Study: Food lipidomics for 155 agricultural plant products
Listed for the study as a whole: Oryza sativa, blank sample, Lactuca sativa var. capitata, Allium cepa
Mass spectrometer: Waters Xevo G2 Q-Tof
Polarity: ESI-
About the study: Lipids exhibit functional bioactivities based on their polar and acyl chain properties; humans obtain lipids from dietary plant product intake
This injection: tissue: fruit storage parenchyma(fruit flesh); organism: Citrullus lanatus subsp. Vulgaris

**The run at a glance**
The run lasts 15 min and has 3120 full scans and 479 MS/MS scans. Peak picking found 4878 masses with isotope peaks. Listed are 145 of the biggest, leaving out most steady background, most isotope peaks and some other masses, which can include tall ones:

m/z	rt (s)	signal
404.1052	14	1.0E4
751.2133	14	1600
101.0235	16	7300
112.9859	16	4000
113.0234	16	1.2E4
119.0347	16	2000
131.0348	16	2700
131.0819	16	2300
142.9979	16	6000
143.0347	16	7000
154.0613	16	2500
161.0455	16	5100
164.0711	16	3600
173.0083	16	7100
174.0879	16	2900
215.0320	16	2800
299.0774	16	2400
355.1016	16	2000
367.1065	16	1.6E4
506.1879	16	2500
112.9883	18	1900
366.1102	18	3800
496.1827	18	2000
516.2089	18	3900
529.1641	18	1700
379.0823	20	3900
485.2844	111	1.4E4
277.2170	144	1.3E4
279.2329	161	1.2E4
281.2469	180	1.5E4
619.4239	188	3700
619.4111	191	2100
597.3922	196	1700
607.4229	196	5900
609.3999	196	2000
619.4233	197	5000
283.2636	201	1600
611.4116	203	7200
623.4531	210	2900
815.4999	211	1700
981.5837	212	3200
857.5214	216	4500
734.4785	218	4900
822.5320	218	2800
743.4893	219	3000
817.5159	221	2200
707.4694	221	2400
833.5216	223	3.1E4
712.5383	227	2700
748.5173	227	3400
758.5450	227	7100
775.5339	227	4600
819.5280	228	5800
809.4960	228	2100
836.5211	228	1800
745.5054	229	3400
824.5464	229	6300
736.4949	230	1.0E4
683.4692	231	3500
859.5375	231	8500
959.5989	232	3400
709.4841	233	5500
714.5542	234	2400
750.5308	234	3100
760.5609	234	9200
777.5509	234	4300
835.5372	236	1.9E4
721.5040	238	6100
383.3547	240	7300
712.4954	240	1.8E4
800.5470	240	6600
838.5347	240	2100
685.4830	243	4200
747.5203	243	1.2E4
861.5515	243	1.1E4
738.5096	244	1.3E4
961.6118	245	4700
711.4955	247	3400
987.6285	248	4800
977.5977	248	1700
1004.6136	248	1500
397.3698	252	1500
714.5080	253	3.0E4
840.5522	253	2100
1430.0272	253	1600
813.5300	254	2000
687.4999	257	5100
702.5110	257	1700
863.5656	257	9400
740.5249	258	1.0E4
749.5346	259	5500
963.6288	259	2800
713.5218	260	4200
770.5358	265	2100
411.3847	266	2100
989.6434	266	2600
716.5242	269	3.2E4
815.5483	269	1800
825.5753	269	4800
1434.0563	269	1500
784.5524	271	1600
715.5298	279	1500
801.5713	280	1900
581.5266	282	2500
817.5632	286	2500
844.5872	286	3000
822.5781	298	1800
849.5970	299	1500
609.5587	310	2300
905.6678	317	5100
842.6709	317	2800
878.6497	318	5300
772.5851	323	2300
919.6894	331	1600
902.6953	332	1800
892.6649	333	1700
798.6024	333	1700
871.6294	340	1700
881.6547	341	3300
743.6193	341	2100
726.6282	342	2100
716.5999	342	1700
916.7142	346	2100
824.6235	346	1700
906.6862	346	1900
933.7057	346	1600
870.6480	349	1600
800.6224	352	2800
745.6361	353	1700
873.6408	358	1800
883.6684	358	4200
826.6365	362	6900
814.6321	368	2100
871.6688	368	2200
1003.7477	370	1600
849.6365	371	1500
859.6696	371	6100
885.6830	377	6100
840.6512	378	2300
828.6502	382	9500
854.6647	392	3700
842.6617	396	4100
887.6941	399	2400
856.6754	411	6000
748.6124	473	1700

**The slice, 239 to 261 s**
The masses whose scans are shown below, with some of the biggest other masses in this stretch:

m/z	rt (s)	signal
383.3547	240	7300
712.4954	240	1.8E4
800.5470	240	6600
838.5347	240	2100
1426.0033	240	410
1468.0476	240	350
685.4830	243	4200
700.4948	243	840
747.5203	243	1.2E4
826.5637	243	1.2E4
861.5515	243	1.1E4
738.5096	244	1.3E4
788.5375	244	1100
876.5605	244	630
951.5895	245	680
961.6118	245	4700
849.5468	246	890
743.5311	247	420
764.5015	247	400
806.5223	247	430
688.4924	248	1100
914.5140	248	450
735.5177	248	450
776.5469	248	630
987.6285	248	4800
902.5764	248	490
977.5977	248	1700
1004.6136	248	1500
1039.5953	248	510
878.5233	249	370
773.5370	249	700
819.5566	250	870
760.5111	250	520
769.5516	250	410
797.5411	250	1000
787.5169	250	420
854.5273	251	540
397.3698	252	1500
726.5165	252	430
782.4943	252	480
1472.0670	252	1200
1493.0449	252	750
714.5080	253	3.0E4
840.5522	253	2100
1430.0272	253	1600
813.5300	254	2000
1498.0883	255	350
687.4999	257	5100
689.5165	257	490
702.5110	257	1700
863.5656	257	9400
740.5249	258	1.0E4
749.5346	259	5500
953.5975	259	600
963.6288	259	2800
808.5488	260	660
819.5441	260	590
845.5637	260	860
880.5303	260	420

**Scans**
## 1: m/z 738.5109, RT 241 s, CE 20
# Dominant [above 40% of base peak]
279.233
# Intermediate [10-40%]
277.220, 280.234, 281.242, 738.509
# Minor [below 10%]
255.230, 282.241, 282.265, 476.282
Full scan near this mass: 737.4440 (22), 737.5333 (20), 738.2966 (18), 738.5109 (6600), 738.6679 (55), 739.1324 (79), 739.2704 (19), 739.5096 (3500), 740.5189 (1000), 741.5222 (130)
C41H73NO8P-; most likely C41H74NO8P as [M-H]-. No structure assigned. Likely class: Glycerophospholipids.
Fragment ions: m/z 738.509 precursor; m/z 279.233 C18H31O2-

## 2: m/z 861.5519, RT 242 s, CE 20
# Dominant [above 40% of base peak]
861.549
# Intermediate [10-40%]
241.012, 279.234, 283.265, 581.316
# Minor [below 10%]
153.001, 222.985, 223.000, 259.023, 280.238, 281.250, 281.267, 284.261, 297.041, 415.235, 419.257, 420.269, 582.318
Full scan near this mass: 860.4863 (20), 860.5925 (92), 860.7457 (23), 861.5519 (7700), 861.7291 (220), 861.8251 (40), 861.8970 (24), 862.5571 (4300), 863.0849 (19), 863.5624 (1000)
PI 18:0_18:2, C45H83O13P, [M-H]-; phosphatidylinositol by its class-specific fragments. Chain lengths come from the fragments; sn-positions and double-bond positions are open.
Fragment ions: m/z 861.549 precursor; m/z 420.269 C28H36O3-•; m/z 419.257 C21H40O6P-; m/z 415.235 C21H35O8-; m/z 297.041 C16H9O6-; m/z 283.265 C18H35O2-; m/z 281.250 C18H33O2-; m/z 279.234 C18H31O2-; m/z 259.023 C6H12O9P-; m/z 241.012 C6H10O8P-; m/z 223.000 C6H8O7P-

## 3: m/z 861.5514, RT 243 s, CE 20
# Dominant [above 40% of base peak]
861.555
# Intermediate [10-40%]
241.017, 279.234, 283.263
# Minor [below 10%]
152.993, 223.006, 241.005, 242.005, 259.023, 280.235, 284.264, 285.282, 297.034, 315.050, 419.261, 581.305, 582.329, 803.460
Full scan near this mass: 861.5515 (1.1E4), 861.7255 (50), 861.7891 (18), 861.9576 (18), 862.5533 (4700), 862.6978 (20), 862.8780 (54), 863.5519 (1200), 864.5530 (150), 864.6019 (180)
C45H82O13P-; most likely C45H83O13P as [M-H]-. No structure assigned. Likely class: Glycerophospholipids.
Fragment ions: m/z 861.555 precursor; m/z 419.261 C28H35O3-; m/z 285.282 C18H37O2-; m/z 283.263 C18H35O2-; m/z 279.234 C18H31O2-; m/z 259.023 C6H12O9P-

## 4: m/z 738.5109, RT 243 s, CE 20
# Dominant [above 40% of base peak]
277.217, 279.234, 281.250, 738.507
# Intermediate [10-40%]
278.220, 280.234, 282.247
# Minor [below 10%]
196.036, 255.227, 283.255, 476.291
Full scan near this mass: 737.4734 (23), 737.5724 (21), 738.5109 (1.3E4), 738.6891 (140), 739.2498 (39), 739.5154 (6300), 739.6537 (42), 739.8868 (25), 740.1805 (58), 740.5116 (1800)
[M-H]- of PE 36:4, C41H74NO8P; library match, given at the level the spectrum supports.
Fragment ions: m/z 738.507 precursor; m/z 281.250 C18H33O2-; m/z 279.234 C18H31O2-; m/z 277.217 C18H29O2-

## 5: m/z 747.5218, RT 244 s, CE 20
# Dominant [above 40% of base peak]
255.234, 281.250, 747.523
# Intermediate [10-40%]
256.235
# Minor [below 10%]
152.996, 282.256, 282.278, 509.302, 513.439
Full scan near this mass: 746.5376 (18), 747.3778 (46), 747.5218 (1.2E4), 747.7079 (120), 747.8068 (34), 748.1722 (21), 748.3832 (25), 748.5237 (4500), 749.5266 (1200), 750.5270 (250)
Level 3: PG 16:0_18:1 | C40H77O10P | [M-H]-.
Fragment ions: m/z 747.523 precursor; m/z 281.250 C18H33O2-; m/z 255.234 C16H31O2-; m/z 152.996 C3H6O5P-

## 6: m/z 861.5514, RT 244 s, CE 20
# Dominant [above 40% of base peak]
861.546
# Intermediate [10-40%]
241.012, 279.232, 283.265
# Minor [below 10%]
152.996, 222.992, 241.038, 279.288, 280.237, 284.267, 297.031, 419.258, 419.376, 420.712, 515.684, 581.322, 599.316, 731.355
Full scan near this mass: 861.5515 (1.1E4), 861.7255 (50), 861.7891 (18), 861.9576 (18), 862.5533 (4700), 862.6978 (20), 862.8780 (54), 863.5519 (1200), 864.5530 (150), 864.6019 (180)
PI 18:0_18:2, C45H83O13P, [M-H]-; phosphatidylinositol by its class-specific fragments. Double-bond positions are not determined.
Fragment ions: m/z 861.546 precursor; m/z 419.376 C24H51O5-; m/z 297.031 C16H10O4P-; m/z 283.265 C18H35O2-; m/z 279.232 C18H31O2-; m/z 241.012 C6H10O8P-; m/z 152.996 C3H6O5P-

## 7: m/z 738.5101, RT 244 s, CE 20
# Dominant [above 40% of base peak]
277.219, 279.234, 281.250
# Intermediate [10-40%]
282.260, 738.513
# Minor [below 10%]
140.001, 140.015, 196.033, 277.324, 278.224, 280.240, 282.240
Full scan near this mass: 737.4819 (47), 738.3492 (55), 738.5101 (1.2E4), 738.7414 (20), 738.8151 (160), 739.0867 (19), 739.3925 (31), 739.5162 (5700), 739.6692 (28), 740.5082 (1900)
Tentative: PE 36:4 (C41H74NO8P, [M-H]-).
Fragment ions: m/z 738.513 precursor; m/z 281.250 C18H33O2-; m/z 279.234 C18H31O2-; m/z 277.219 C18H29O2-

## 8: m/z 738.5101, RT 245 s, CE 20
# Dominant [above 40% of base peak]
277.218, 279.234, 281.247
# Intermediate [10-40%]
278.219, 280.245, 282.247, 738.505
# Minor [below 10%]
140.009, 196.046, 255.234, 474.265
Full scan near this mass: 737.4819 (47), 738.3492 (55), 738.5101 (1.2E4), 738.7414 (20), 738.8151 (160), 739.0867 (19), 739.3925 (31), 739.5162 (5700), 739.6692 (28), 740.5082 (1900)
C41H73NO8P-; most likely C41H74NO8P as [M-H]-. No structure assigned.
Fragment ions: m/z 738.505 precursor; m/z 474.265 C23H41NO7P-; m/z 281.247 C18H33O2-; m/z 279.234 C18H31O2-; m/z 277.218 C18H29O2-; m/z 255.234 C16H31O2-

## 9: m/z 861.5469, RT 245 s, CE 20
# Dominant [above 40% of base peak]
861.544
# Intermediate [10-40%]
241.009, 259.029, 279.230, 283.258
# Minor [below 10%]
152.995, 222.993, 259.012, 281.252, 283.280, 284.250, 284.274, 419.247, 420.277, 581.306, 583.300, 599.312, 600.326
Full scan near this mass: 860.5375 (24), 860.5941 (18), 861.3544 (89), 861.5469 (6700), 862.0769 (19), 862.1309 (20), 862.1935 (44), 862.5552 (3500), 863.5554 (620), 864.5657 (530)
Ion formula C45H82O13P-; adduct and structure open. This scan alone may not settle the call.

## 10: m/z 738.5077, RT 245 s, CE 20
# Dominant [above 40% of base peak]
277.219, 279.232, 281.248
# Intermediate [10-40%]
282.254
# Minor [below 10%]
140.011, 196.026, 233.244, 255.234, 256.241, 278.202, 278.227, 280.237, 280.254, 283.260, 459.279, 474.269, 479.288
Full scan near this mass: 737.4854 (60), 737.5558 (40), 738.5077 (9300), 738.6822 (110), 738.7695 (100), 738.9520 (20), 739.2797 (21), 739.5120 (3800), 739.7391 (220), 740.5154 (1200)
Fragments are those of a phosphatidylethanolamine. Mass fits PE 36:4, C41H74NO8P, as [M-H]-. Only the total of carbons and double bonds is known.
Fragment ions: m/z 281.248 C18H33O2-; m/z 279.232 C18H31O2-; m/z 277.219 C18H29O2-

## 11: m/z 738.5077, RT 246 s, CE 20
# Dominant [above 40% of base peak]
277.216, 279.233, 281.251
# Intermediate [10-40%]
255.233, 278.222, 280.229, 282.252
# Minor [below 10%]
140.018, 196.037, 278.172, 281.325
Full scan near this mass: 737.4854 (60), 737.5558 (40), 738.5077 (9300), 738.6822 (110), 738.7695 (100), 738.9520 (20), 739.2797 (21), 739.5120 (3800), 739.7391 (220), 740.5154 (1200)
PE 36:4, C41H74NO8P, [M-H]-; phosphatidylethanolamine by its class-specific fragments.
Fragment ions: m/z 280.229 C17H30NO2-; m/z 279.233 C18H31O2-; m/z 277.216 C18H29O2-; m/z 255.233 C16H31O2-

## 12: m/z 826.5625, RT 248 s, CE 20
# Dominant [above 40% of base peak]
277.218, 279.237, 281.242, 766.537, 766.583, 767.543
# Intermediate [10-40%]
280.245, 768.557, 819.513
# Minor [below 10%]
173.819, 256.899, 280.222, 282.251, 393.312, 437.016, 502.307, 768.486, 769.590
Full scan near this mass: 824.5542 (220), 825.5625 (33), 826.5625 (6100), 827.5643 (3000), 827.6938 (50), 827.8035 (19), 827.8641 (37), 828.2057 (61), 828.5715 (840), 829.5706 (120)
C44H80NO8P, [M+HCOO]-: PC 36:4 or an isomer (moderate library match). Sum composition; the individual chains are not resolved.
Fragment ions: m/z 768.557 C43H79NO8P-; m/z 766.537 C43H77NO8P-; m/z 277.218 C18H29O2-

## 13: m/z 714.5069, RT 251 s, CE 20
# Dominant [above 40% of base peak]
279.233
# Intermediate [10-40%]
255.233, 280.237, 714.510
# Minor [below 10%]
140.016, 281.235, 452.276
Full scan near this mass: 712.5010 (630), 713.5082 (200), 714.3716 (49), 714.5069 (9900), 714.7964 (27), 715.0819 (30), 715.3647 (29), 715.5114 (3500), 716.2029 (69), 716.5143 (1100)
C39H73NO8P-; most likely C39H74NO8P as [M-H]-. No structure assigned. Likely class: Glycerophospholipids.
Fragment ions: m/z 714.510 precursor; m/z 279.233 C18H31O2-; m/z 255.233 C16H31O2-

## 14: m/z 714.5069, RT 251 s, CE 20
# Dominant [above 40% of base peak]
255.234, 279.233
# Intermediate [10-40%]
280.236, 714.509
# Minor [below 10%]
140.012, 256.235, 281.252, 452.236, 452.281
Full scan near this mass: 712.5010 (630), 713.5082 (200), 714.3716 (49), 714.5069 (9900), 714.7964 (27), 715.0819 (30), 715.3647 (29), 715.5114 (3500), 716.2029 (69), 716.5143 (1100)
phosphatidylethanolamine; PE 16:0_18:2; C39H74NO8P; [M-H]-.
Fragment ions: m/z 714.509 precursor; m/z 279.233 C18H31O2-; m/z 255.234 C16H31O2-; m/z 140.012 C2H7NO4P-

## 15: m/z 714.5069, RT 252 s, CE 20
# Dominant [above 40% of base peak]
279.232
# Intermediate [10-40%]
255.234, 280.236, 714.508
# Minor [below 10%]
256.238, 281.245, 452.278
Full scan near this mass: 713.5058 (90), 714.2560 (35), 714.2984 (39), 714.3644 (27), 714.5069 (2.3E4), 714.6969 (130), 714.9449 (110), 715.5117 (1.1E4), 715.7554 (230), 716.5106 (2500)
C39H73NO8P-; most likely C39H74NO8P as [M-H]-. No structure assigned. Likely class: Glycerophospholipids.
Fragment ions: m/z 714.508 precursor; m/z 279.232 C18H31O2-; m/z 255.234 C16H31O2-

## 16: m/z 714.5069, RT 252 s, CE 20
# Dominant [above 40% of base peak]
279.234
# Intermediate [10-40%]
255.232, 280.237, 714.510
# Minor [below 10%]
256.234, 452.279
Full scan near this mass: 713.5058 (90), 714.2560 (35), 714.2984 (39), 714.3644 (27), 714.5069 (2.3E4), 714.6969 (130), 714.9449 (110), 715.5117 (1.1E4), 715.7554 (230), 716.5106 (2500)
[M-H]- of PE 16:0_18:2, C39H74NO8P (rule-based lipid annotation). Chain lengths come from the fragments; sn-positions and double-bond positions are open.
Fragment ions: m/z 714.510 precursor; m/z 279.234 C18H31O2-; m/z 255.232 C16H31O2-

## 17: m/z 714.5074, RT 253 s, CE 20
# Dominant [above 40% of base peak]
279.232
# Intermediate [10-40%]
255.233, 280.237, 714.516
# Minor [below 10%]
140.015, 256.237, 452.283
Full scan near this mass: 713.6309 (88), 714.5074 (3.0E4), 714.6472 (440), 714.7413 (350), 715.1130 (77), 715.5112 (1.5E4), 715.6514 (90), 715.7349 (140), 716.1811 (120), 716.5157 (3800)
C39H73NO8P-; most likely C39H74NO8P as [M-H]-. No structure assigned. Likely class: Glycerophospholipids.
Fragment ions: m/z 714.516 precursor; m/z 279.232 C18H31O2-; m/z 255.233 C16H31O2-

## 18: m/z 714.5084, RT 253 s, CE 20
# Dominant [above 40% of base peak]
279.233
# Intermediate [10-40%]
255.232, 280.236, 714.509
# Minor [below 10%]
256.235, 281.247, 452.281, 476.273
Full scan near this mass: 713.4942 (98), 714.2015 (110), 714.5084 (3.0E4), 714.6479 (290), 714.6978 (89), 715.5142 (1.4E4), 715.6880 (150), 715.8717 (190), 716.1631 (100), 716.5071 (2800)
C39H73NO8P-; most likely C39H74NO8P as [M-H]-. No structure assigned. Likely class: Glycerophospholipids.
Fragment ions: m/z 714.509 precursor; m/z 452.281 C21H43NO7P-; m/z 279.233 C18H31O2-; m/z 255.232 C16H31O2-

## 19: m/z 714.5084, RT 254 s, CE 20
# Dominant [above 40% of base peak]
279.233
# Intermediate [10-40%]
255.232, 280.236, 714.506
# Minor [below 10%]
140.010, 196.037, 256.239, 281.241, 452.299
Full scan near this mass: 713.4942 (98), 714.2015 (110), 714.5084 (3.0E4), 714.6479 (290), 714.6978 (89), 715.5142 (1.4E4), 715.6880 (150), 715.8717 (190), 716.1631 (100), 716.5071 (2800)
Lipid: PE 16:0_18:2 (C39H74NO8P, [M-H]-). Double-bond positions are not determined.
Fragment ions: m/z 714.506 precursor; m/z 279.233 C18H31O2-; m/z 255.232 C16H31O2-

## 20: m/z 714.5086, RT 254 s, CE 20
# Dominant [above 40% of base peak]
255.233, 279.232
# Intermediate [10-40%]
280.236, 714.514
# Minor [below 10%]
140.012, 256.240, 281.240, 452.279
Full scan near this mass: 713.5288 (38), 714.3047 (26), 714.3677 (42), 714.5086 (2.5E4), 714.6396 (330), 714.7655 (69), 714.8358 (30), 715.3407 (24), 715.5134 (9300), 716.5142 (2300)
Lipid: PE 16:0_18:2 (C39H74NO8P, [M-H]-).
Fragment ions: m/z 714.514 precursor; m/z 452.279 C21H43NO7P-; m/z 279.232 C18H31O2-; m/z 255.233 C16H31O2-

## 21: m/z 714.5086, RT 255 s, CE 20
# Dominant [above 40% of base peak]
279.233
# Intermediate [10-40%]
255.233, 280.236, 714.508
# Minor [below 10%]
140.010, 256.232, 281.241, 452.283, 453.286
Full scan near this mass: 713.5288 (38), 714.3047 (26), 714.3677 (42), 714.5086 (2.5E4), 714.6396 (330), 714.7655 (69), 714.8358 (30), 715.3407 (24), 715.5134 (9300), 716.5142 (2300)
C39H73NO8P-; most likely C39H74NO8P as [M-H]-. No structure assigned.
Fragment ions: m/z 714.508 precursor; m/z 279.233 C18H31O2-; m/z 255.233 C16H31O2-

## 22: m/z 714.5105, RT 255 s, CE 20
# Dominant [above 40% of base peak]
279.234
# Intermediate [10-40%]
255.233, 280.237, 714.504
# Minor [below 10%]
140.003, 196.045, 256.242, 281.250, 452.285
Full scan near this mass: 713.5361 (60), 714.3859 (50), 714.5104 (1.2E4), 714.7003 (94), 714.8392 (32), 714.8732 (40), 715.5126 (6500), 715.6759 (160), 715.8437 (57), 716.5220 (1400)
C39H73NO8P-; most likely C39H74NO8P as [M-H]-. No structure assigned. Likely class: Glycerophospholipids.
Fragment ions: m/z 714.504 precursor; m/z 279.234 C18H31O2-; m/z 255.233 C16H31O2-

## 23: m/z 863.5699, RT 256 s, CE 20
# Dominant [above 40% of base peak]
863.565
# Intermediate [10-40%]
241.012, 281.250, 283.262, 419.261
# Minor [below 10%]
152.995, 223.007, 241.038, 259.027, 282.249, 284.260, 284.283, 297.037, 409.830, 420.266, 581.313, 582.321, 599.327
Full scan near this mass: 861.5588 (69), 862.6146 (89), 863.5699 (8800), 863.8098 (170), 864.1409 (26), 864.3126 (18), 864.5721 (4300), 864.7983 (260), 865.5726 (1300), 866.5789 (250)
Fragments are those of a phosphatidylinositol. Mass fits PI 18:0_18:1, C45H85O13P, as [M-H]-.
Fragment ions: m/z 863.565 precursor; m/z 581.313 C27H50O11P-; m/z 419.261 C28H35O3-; m/z 297.037 C9H14O9P-; m/z 281.250 C18H33O2-; m/z 259.027 C13H7O6-; m/z 241.012 C6H10O8P-; m/z 152.995 C3H6O5P-

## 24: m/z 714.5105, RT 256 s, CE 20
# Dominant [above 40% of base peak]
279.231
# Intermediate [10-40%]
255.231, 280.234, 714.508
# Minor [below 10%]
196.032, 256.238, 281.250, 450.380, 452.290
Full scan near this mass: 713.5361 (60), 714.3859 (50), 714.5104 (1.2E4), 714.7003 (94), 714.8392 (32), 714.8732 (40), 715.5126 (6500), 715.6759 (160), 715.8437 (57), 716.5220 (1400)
Ion formula C39H73NO8P-; adduct and structure open. This scan alone may not settle the call.

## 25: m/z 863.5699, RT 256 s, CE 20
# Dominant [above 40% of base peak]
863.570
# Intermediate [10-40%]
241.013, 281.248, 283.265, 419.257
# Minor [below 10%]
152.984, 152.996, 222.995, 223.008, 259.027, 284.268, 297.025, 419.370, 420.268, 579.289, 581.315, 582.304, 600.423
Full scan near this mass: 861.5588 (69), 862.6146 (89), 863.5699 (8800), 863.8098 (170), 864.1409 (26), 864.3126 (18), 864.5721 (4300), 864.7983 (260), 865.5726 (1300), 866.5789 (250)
Level 3: PI 18:0_18:1 | C45H85O13P | [M-H]-. Chain lengths come from the fragments; sn-positions and double-bond positions are open.
Fragment ions: m/z 863.570 precursor; m/z 600.423 C33H60O9-•; m/z 419.370 C31H47-; m/z 283.265 C18H35O2-; m/z 281.248 C18H33O2-; m/z 259.027 C13H7O6-; m/z 152.996 C3H6O5P-

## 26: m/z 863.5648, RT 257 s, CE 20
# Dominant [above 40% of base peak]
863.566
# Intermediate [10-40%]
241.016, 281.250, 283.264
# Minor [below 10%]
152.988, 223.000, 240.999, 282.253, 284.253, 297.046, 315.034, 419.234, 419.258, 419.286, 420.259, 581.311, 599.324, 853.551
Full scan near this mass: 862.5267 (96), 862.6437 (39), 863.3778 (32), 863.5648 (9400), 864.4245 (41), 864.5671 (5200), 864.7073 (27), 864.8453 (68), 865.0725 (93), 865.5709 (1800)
C45H84O13P-; most likely C45H85O13P as [M-H]-. No structure assigned. Likely class: Glycerophospholipids.
Fragment ions: m/z 863.566 precursor; m/z 599.324 C27H52O12P-; m/z 581.311 C27H50O11P-; m/z 419.234 C24H36O4P-; m/z 283.264 C18H35O2-; m/z 281.250 C18H33O2-; m/z 240.999 C9H5O8-; m/z 223.000 C6H8O7P-

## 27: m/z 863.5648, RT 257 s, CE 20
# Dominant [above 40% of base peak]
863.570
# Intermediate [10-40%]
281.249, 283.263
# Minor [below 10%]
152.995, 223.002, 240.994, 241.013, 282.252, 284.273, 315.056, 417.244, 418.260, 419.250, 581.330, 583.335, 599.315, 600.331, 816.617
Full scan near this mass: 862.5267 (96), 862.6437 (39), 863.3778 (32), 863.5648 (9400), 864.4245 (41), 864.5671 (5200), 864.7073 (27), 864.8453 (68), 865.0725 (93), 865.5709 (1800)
The fragments point to phosphatidylinositol: PI 18:0_18:1, C45H85O13P, [M-H]-. Chain lengths come from the fragments; sn-positions and double-bond positions are open.
Fragment ions: m/z 863.570 precursor; m/z 581.330 C24H54O13P-; m/z 283.263 C18H35O2-; m/z 281.249 C18H33O2-; m/z 223.002 C6H8O7P-; m/z 152.995 C3H6O5P-

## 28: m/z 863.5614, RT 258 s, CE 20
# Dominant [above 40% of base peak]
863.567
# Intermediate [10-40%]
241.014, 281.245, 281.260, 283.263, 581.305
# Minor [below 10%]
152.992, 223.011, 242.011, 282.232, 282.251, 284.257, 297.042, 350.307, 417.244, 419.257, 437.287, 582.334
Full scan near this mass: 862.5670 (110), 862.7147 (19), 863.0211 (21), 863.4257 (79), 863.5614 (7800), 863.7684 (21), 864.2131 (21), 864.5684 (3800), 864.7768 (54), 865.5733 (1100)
Ion formula C45H84O13P-; adduct and structure open. This scan alone may not settle the call.

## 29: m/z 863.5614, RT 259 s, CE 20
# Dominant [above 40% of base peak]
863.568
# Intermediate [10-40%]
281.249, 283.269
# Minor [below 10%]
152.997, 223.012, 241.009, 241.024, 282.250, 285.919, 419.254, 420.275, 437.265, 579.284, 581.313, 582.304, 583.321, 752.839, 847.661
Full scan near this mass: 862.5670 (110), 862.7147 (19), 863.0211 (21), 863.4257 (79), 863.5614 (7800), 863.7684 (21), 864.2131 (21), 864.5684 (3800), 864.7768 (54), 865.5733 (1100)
Ion formula C45H84O13P-; adduct and structure open. This scan alone may not settle the call.

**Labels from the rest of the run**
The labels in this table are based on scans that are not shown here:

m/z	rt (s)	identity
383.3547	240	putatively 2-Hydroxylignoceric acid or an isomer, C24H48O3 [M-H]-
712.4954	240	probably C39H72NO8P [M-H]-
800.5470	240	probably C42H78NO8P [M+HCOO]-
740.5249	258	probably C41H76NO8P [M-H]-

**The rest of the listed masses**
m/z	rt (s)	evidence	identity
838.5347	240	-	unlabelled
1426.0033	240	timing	probably [2M-H]- of the molecule that gives 712.4954 (C39H72NO8P)
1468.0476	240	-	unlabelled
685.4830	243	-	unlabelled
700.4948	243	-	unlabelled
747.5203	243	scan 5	PG 16:0_18:1 or its isomer BMP, C40H77O10P [M-H]-
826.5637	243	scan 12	tentatively PC 36:4 or an isomer, C44H80NO8P [M+HCOO]-
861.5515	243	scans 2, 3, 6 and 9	PI 18:0_18:2, C45H83O13P [M-H]-
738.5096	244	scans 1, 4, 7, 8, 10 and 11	putatively PE 36:4, C41H74NO8P [M-H]-
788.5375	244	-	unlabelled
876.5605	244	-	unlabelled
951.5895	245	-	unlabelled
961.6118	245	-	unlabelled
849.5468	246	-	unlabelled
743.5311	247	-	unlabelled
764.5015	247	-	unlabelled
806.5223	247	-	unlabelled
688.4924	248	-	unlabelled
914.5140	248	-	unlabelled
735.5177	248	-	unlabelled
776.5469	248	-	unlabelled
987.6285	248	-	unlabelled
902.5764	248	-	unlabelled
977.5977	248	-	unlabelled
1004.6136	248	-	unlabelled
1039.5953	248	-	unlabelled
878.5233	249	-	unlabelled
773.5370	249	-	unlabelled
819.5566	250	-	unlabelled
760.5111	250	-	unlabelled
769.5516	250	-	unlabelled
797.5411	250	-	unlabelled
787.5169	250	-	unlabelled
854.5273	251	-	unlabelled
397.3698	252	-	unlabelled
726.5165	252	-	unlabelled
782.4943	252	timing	probably [M-H+HCOONa]- of the molecule that gives 714.5080 (PE 16:0_18:2)
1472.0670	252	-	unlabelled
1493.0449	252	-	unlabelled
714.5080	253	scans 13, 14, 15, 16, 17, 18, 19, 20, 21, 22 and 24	PE 16:0_18:2, C39H74NO8P [M-H]-
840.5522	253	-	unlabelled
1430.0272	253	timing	probably [2M-H]- of the molecule that gives 714.5080 (PE 16:0_18:2)
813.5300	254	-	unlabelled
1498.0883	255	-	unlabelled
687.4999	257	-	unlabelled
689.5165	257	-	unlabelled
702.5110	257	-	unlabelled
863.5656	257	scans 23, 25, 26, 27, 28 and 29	PI 18:0_18:1, C45H85O13P [M-H]-
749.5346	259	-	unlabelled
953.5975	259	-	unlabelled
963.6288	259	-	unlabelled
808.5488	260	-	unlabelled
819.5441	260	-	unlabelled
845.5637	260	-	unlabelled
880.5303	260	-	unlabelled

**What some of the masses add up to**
- At 240 s, 2 masses probably come from one molecule, C39H72NO8P: 712.4954 [M-H]- and 1426.0033 [2M-H]-.
- At 253 s, 3 masses probably come from one molecule, PE 16:0_18:2 (C39H74NO8P): 714.5080 [M-H]-, 782.4943 [M-H+HCOONa]- and 1430.0272 [2M-H]-.